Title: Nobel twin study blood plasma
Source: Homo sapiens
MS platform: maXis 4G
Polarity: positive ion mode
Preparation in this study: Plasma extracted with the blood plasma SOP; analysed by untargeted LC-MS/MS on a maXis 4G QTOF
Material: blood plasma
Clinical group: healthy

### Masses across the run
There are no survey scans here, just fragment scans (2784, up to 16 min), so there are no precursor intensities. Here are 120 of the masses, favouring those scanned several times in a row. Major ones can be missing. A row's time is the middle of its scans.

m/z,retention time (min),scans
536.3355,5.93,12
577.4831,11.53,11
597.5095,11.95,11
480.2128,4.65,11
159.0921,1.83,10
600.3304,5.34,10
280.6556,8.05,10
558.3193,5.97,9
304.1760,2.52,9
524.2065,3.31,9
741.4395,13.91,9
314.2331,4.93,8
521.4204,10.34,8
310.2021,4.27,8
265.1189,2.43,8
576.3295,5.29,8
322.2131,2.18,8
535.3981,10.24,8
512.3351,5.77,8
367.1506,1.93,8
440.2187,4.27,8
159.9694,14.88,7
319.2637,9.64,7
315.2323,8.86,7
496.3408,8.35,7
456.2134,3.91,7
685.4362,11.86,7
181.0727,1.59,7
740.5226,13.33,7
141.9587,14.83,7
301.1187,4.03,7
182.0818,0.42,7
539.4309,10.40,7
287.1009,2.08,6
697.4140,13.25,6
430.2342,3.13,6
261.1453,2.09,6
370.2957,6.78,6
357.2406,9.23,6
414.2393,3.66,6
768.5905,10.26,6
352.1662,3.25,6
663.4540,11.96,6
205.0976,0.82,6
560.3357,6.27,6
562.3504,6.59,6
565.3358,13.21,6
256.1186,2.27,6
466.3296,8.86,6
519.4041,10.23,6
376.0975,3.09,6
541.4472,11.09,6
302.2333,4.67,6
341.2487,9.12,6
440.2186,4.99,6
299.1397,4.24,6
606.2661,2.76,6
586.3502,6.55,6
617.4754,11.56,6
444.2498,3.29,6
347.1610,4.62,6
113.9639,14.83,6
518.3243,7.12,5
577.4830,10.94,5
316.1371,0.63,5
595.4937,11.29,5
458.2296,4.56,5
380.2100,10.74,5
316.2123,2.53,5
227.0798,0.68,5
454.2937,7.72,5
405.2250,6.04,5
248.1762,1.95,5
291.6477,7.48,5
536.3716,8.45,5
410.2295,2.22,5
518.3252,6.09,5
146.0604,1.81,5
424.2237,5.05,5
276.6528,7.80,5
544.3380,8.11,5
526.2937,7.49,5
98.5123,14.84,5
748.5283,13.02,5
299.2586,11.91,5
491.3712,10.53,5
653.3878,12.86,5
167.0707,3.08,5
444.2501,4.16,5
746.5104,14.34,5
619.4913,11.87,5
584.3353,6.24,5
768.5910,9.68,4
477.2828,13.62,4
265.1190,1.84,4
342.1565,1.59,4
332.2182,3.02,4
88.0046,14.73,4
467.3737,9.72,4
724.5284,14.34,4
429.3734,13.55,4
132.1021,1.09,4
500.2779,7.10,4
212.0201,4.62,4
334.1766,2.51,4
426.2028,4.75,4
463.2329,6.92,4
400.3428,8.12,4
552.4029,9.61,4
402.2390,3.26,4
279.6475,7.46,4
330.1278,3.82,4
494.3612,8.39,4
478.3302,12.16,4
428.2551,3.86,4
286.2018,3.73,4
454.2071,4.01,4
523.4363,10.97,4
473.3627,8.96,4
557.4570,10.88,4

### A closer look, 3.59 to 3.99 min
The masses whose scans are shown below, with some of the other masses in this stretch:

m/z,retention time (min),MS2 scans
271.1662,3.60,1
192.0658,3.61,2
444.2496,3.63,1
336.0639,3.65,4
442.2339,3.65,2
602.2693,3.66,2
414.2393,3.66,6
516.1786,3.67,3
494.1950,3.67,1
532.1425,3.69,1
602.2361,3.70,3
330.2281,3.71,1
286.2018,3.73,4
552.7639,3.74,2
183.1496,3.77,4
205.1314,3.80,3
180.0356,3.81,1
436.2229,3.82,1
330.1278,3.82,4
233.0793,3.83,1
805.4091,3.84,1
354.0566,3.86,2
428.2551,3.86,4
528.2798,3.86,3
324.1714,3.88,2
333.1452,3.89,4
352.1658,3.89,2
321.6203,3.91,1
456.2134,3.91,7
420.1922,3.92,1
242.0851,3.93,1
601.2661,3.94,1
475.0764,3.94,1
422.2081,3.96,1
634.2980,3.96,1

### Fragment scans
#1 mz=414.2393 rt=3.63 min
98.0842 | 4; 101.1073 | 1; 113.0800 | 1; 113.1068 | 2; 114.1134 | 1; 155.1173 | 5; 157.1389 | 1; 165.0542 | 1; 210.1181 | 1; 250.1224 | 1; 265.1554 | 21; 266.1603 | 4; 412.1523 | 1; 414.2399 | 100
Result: Cc1cccc(C)c1NC(=O)CN1CCN(CC(O)COc2ccccc2O)CC1 or a close isomer (C23H31N3O4, [M+H]+).
Assigned peaks: 414.2399 = precursor; 265.1554 = C14H21N2O3+; 155.1173 = C8H15N2O+; 113.1068 = C6H13N2+; 101.1073 = C5H13N2+

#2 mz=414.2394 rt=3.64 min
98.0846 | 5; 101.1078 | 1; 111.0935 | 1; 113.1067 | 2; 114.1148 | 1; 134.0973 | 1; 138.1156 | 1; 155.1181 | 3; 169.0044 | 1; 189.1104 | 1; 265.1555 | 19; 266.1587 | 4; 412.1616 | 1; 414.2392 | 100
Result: Cc1cccc(C)c1NC(=O)CN1CCN(CC(O)COc2ccccc2O)CC1 or a close isomer (C23H31N3O4, [M+H]+). Class: Phenol ethers.
Assigned peaks: 414.2392 = precursor; 265.1555 = C14H21N2O3+; 155.1181 = C8H15N2O+; 134.0973 = C9H12N+; 113.1067 = C6H13N2+; 101.1078 = C5H13N2+

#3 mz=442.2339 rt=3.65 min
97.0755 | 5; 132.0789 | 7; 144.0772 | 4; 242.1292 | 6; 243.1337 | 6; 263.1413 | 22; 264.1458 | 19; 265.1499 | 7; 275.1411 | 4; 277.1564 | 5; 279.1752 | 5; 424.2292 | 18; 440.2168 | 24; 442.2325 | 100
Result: Best ion formula, uncertain: C24H32N3O5+.

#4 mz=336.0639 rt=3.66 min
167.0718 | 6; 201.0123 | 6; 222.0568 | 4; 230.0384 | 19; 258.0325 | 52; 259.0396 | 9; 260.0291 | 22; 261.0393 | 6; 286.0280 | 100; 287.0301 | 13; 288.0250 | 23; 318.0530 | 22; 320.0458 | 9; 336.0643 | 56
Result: Ion formula C16H15ClNO5+; adduct and structure open.

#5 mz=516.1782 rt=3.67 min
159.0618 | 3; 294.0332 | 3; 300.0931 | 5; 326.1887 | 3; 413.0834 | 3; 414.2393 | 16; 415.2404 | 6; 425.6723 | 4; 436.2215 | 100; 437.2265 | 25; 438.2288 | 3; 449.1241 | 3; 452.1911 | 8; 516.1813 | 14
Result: Mass differences fit SO3 to 436.2215. Ranked ion formulas (unconfirmed): C23H31N3NaO7S+ 0.10.

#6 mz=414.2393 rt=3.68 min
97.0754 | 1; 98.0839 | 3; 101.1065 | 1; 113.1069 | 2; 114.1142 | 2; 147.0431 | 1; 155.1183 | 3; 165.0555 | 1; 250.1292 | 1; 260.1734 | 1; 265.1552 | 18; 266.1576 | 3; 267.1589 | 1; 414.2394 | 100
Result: Cc1cccc(C)c1NC(=O)CN1CCN(CC(O)COc2ccccc2O)CC1 or a close isomer (C23H31N3O4, [M+H]+).
Assigned peaks: 414.2394 = precursor; 265.1552 = C14H21N2O3+; 165.0555 = C9H9O3+; 155.1183 = C8H15N2O+; 113.1069 = C6H13N2+; 101.1065 = C5H13N2+

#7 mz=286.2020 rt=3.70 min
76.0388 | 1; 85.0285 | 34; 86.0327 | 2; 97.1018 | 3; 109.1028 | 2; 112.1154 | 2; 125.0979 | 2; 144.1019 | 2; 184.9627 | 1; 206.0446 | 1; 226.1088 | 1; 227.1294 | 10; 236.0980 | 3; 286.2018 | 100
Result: Level 3: CAR 8:1 | C15H27NO4 | [M+H]+.
Assigned peaks: 286.2018 = precursor; 144.1019 = C7H14NO2+; 97.1018 = C7H13+; 85.0285 = C4H5O2+

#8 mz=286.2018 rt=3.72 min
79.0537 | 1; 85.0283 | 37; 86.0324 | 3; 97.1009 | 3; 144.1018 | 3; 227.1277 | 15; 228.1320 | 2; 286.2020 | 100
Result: Ion formula C15H28NO4+; adduct and structure open.
Assigned peaks: 286.2020 = precursor; 227.1277 = C12H19O4+ (C3H9N lost); 144.1018 = C7H14NO2+; 97.1009 = C7H13+; 85.0283 = C4H5O2+

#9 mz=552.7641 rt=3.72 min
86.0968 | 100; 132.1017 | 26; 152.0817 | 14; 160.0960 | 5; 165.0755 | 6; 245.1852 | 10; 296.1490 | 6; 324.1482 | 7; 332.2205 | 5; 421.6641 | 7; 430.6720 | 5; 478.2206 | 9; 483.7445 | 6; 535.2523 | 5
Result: By mass alone: 152.0817 C7H10N3O+, 132.1017 C6H14NO2+, 86.0968 C5H12N+.

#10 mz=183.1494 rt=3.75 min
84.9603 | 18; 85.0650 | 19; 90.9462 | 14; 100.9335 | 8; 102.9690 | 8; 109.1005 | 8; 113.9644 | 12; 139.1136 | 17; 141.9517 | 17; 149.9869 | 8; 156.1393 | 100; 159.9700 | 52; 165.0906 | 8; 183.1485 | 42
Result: Likely formula C10H18N2O ([M+H]+, ion C10H19N2O+).

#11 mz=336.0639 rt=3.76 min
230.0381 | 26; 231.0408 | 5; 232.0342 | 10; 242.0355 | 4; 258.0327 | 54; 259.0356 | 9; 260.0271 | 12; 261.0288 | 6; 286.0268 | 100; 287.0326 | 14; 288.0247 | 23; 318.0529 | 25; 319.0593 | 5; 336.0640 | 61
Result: Tentatively COC(=O)c1c(C)nc(CO)c(C(=O)O)c1-c1ccccc1Cl or a related isomer (C16H14ClNO5, [M+H]+).
Assigned peaks: 336.0640 = precursor; 318.0529 = C16H13ClNO4+ (H2O lost); 286.0268 = C15H9ClNO3+; 258.0327 = C14H9ClNO2+ (C2H6O3 lost)
Possible structures for C16H14ClNO5 [M+H]+ (probability): 0.47 COC(=O)c1c(C)nc(CO)c(C(=O)O)c1-c1ccccc1Cl; 0.06 COC(=O)c1c(CO)nc(C)c(C(=O)O)c1-c1ccccc1Cl (in silico); 0.47 something else

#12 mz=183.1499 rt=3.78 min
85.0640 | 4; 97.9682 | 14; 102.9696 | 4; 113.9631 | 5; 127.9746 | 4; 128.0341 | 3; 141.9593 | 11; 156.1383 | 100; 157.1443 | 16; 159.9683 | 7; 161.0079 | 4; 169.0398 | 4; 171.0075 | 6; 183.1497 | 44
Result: Likely formula C10H18N2O ([M+H]+, ion C10H19N2O+). A better scan would help confirm this.
Assigned peaks: 183.1497 = precursor; 156.1383 = C9H18NO+ (HCN lost)

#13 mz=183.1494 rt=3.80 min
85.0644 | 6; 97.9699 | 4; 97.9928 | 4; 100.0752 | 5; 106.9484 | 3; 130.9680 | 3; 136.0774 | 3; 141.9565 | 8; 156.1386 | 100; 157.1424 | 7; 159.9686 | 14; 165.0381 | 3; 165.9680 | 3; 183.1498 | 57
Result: Likely formula C10H18N2O ([M+H]+, ion C10H19N2O+). A better scan would help confirm this.
Assigned peaks: 183.1498 = precursor; 156.1386 = C9H18NO+ (HCN lost); 100.0752 = C5H10NO+ (C5H9N lost); 85.0644 = C5H9O+ (C5H10N2 lost)

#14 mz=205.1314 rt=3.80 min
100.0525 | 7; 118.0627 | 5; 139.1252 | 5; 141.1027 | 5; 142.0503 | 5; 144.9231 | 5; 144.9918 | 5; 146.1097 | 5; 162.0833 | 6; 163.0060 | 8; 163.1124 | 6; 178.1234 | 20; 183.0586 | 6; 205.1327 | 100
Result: Appears at about the same time as scan 10, and together they fit one molecule, C10H18N2O, as [M+H]+ there and [M+Na]+ here. So this ion is probably C10H18N2NaO+.

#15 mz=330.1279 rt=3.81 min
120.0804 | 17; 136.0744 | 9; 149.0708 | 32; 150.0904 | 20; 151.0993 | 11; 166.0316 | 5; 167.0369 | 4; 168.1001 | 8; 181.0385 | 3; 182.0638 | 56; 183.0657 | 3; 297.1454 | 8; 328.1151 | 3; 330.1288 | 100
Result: Tentatively Ufiprazole, COc1ccc2nc(SCc3ncc(C)c(OC)c3C)[nH]c2c1 (C17H19N3O2S, [M+H]+). A better scan would help confirm this.
Assigned peaks: 330.1288 = precursor; 182.0638 = C9H12NOS+; 166.0316 = C8H8NOS+; 151.0993 = C9H13NO+•; 149.0708 = C8H9N2O+; 120.0804 = C8H10N+
Possible structures for C17H19N3O2S [M+H]+ (probability): 0.54 Ufiprazole, COc1ccc2nc(SCc3ncc(C)c(OC)c3C)[nH]c2c1; 0.03 COc1ccc2nc(SCc3ncc(OC)c(C)c3C)[nH]c2c1; 0.43 something else

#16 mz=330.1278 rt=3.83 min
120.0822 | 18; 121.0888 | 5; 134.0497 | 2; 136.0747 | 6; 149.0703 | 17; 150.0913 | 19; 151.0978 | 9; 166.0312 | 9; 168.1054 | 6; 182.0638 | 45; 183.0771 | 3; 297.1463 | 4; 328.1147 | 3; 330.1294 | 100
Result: Tentatively Ufiprazole, COc1ccc2nc(SCc3ncc(C)c(OC)c3C)[nH]c2c1 (C17H19N3O2S, [M+H]+). A better scan would help confirm this.
Assigned peaks: 330.1294 = precursor; 182.0638 = C9H12NOS+; 150.0913 = C9H12NO+; 149.0703 = C8H9N2O+; 121.0888 = C8H11N+•
Possible structures for C17H19N3O2S [M+H]+ (probability): 0.54 Ufiprazole, COc1ccc2nc(SCc3ncc(C)c(OC)c3C)[nH]c2c1; 0.03 COc1ccc2nc(SCc3ncc(OC)c(C)c3C)[nH]c2c1; 0.43 something else

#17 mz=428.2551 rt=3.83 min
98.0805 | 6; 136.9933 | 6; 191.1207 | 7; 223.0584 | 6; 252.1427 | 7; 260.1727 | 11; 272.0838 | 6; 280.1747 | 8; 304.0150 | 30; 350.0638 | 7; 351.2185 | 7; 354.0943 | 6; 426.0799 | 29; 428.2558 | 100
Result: Best ion formula, uncertain: C24H34N3O4+.

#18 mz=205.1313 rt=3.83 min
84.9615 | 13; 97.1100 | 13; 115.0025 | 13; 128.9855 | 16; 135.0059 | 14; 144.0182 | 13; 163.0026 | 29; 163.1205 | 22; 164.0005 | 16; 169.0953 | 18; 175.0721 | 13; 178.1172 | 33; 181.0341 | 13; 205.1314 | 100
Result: Appears at about the same time as scan 10, and the two masses fit one molecule, C10H18N2O, as [M+H]+ there and [M+Na]+ here. So this ion is probably C10H18N2NaO+.

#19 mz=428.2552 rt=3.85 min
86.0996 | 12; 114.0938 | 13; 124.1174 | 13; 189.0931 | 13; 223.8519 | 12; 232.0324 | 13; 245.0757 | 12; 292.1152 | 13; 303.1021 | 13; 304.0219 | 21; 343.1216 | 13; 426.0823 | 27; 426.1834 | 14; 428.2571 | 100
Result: Best ion formula, uncertain: C24H34N3O4+. A better scan would help confirm this. Some main peaks are unassigned, so the spectrum may be mixed.

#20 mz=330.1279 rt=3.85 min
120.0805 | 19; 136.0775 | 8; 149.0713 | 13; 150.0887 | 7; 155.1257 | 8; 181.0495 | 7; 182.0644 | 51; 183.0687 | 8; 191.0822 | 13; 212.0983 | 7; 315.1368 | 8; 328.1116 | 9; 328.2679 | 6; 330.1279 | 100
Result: Tentatively Ufiprazole, COc1ccc2nc(SCc3ncc(C)c(OC)c3C)[nH]c2c1 (C17H19N3O2S, [M+H]+).
Assigned peaks: 330.1279 = precursor; 212.0983 = C10H16N2OS+•; 191.0822 = C10H11N2O2+; 182.0644 = C9H12NOS+; 149.0713 = C8H9N2O+; 120.0805 = C8H10N+
Possible structures for C17H19N3O2S [M+H]+ (probability): 0.56 Ufiprazole, COc1ccc2nc(SCc3ncc(C)c(OC)c3C)[nH]c2c1; 0.44 something else

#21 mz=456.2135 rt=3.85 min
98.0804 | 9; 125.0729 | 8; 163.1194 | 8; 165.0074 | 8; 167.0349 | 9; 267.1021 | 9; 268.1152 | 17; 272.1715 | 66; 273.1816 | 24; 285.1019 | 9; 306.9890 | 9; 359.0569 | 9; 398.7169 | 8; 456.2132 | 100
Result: Unassigned.

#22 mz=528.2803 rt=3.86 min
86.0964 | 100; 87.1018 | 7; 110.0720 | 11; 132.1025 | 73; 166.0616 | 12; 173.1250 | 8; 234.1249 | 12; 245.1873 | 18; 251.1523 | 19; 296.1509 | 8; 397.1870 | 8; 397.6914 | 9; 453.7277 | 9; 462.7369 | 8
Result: By mass alone: 132.1025 C6H14NO2+, 110.0720 C5H8N3+, 86.0964 C5H12N+.

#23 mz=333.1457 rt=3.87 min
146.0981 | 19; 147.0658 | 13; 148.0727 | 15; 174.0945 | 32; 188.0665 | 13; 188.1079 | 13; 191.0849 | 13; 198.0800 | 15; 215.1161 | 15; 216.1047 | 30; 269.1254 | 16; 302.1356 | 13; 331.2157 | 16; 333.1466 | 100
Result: Best ion formula, uncertain: C17H21N2O5+. A better scan would help confirm this.

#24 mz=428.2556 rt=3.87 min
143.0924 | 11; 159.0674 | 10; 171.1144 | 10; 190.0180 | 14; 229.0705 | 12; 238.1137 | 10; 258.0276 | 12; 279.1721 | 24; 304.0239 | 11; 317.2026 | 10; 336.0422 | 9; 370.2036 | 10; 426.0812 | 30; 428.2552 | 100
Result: Best ion formula, uncertain: C24H34N3O4+. A better scan would help confirm this.

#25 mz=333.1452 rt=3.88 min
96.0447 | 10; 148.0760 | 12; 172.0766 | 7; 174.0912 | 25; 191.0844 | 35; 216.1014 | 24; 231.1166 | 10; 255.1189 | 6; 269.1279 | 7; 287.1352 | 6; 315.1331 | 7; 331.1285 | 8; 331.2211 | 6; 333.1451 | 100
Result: Likely formula C17H20N2O5 ([M+H]+, ion C17H21N2O5+).

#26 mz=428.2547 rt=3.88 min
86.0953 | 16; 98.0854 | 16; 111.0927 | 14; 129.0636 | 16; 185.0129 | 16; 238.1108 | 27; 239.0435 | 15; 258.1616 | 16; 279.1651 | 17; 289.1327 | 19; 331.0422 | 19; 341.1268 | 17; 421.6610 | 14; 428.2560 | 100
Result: Tentatively Ranolazine, COc1ccccc1OCC(O)CN1CCN(CC(=O)Nc2c(C)cccc2C)CC1 (C24H33N3O4, [M+H]+).

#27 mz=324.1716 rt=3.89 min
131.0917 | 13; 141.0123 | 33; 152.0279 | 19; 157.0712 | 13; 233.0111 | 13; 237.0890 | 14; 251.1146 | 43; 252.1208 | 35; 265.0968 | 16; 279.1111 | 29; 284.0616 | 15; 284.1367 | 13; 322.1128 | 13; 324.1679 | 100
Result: No confident match or formula.

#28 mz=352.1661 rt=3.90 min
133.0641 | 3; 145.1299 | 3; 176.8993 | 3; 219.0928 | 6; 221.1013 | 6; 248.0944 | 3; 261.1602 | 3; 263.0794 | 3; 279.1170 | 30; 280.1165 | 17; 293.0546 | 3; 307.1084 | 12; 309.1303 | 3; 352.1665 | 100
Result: Likely formula C20H21N3O3 ([M+H]+, ion C20H22N3O3+).

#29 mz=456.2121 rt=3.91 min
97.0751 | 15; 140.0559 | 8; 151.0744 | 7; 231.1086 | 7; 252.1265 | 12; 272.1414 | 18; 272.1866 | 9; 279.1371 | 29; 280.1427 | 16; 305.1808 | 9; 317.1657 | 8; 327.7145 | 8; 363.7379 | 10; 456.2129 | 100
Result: Not annotated.

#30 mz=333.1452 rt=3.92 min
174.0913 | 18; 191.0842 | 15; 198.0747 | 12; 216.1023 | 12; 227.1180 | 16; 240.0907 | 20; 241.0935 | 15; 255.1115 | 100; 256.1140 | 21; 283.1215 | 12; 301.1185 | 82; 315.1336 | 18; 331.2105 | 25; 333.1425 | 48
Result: Likely formula C17H20N2O5 ([M+H]+, ion C17H21N2O5+).
Assigned peaks: 333.1425 = precursor; 315.1336 = C17H19N2O4+ (H2O lost); 301.1185 = C16H17N2O4+ (CH4O lost); 255.1115 = C12H17NO5+•; 227.1180 = C14H15N2O+; 216.1023 = C13H14NO2+; 174.0913 = C11H12NO+

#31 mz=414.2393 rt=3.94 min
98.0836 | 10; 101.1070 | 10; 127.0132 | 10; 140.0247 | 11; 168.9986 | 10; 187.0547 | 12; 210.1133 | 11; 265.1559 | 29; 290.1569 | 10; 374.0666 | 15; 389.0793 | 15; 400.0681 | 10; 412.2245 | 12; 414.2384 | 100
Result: Ion formula C23H32N3O4+; adduct and structure open. A better scan would help confirm this.

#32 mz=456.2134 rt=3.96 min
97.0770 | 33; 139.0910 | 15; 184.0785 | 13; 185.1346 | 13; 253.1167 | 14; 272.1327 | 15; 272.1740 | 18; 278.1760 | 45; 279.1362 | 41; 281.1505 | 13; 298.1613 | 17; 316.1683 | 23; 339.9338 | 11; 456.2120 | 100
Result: Not annotated.

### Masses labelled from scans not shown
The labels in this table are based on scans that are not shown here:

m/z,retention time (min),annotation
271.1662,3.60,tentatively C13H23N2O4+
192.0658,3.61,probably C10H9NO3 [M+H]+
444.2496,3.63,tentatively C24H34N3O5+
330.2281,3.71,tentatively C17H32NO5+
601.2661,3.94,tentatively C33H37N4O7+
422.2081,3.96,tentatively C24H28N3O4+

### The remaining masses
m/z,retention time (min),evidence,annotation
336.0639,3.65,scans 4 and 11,"tentatively COC(=O)c1c(C)nc(CO)c(C(=O)O)c1-c1ccccc1Cl or an isomer, C16H14ClNO5 [M+H]+"
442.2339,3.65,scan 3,tentatively C24H32N3O5+
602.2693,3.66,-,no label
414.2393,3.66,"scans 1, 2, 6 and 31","Cc1cccc(C)c1NC(=O)CN1CCN(CC(O)COc2ccccc2O)CC1 or an isomer, C23H31N3O4 [M+H]+"
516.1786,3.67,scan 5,no label
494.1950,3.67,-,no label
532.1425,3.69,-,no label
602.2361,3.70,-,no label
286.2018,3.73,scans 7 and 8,"CAR 8:1, C15H27NO4 [M+H]+"
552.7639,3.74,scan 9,no label
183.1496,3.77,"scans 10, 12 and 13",probably C10H18N2O [M+H]+
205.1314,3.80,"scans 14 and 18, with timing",probably [M+Na]+ of the molecule that gives 183.1496 (C10H18N2O)
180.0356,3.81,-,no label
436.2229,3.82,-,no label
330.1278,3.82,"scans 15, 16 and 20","tentatively Ufiprazole, C17H19N3O2S [M+H]+"
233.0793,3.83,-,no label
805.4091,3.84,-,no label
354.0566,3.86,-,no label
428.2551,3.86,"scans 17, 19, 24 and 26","tentatively Ranolazine, C24H33N3O4 [M+H]+"
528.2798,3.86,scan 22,no label
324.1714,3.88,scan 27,no label
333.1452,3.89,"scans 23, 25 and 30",probably C17H20N2O5 [M+H]+
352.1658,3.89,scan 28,probably C20H21N3O3 [M+H]+
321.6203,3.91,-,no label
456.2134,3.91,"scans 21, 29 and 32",no label
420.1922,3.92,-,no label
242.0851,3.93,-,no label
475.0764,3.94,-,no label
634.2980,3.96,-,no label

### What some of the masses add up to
- At 3.77 min, 2 masses probably come from one molecule, C10H18N2O: 183.1496 [M+H]+ and 205.1314 [M+Na]+.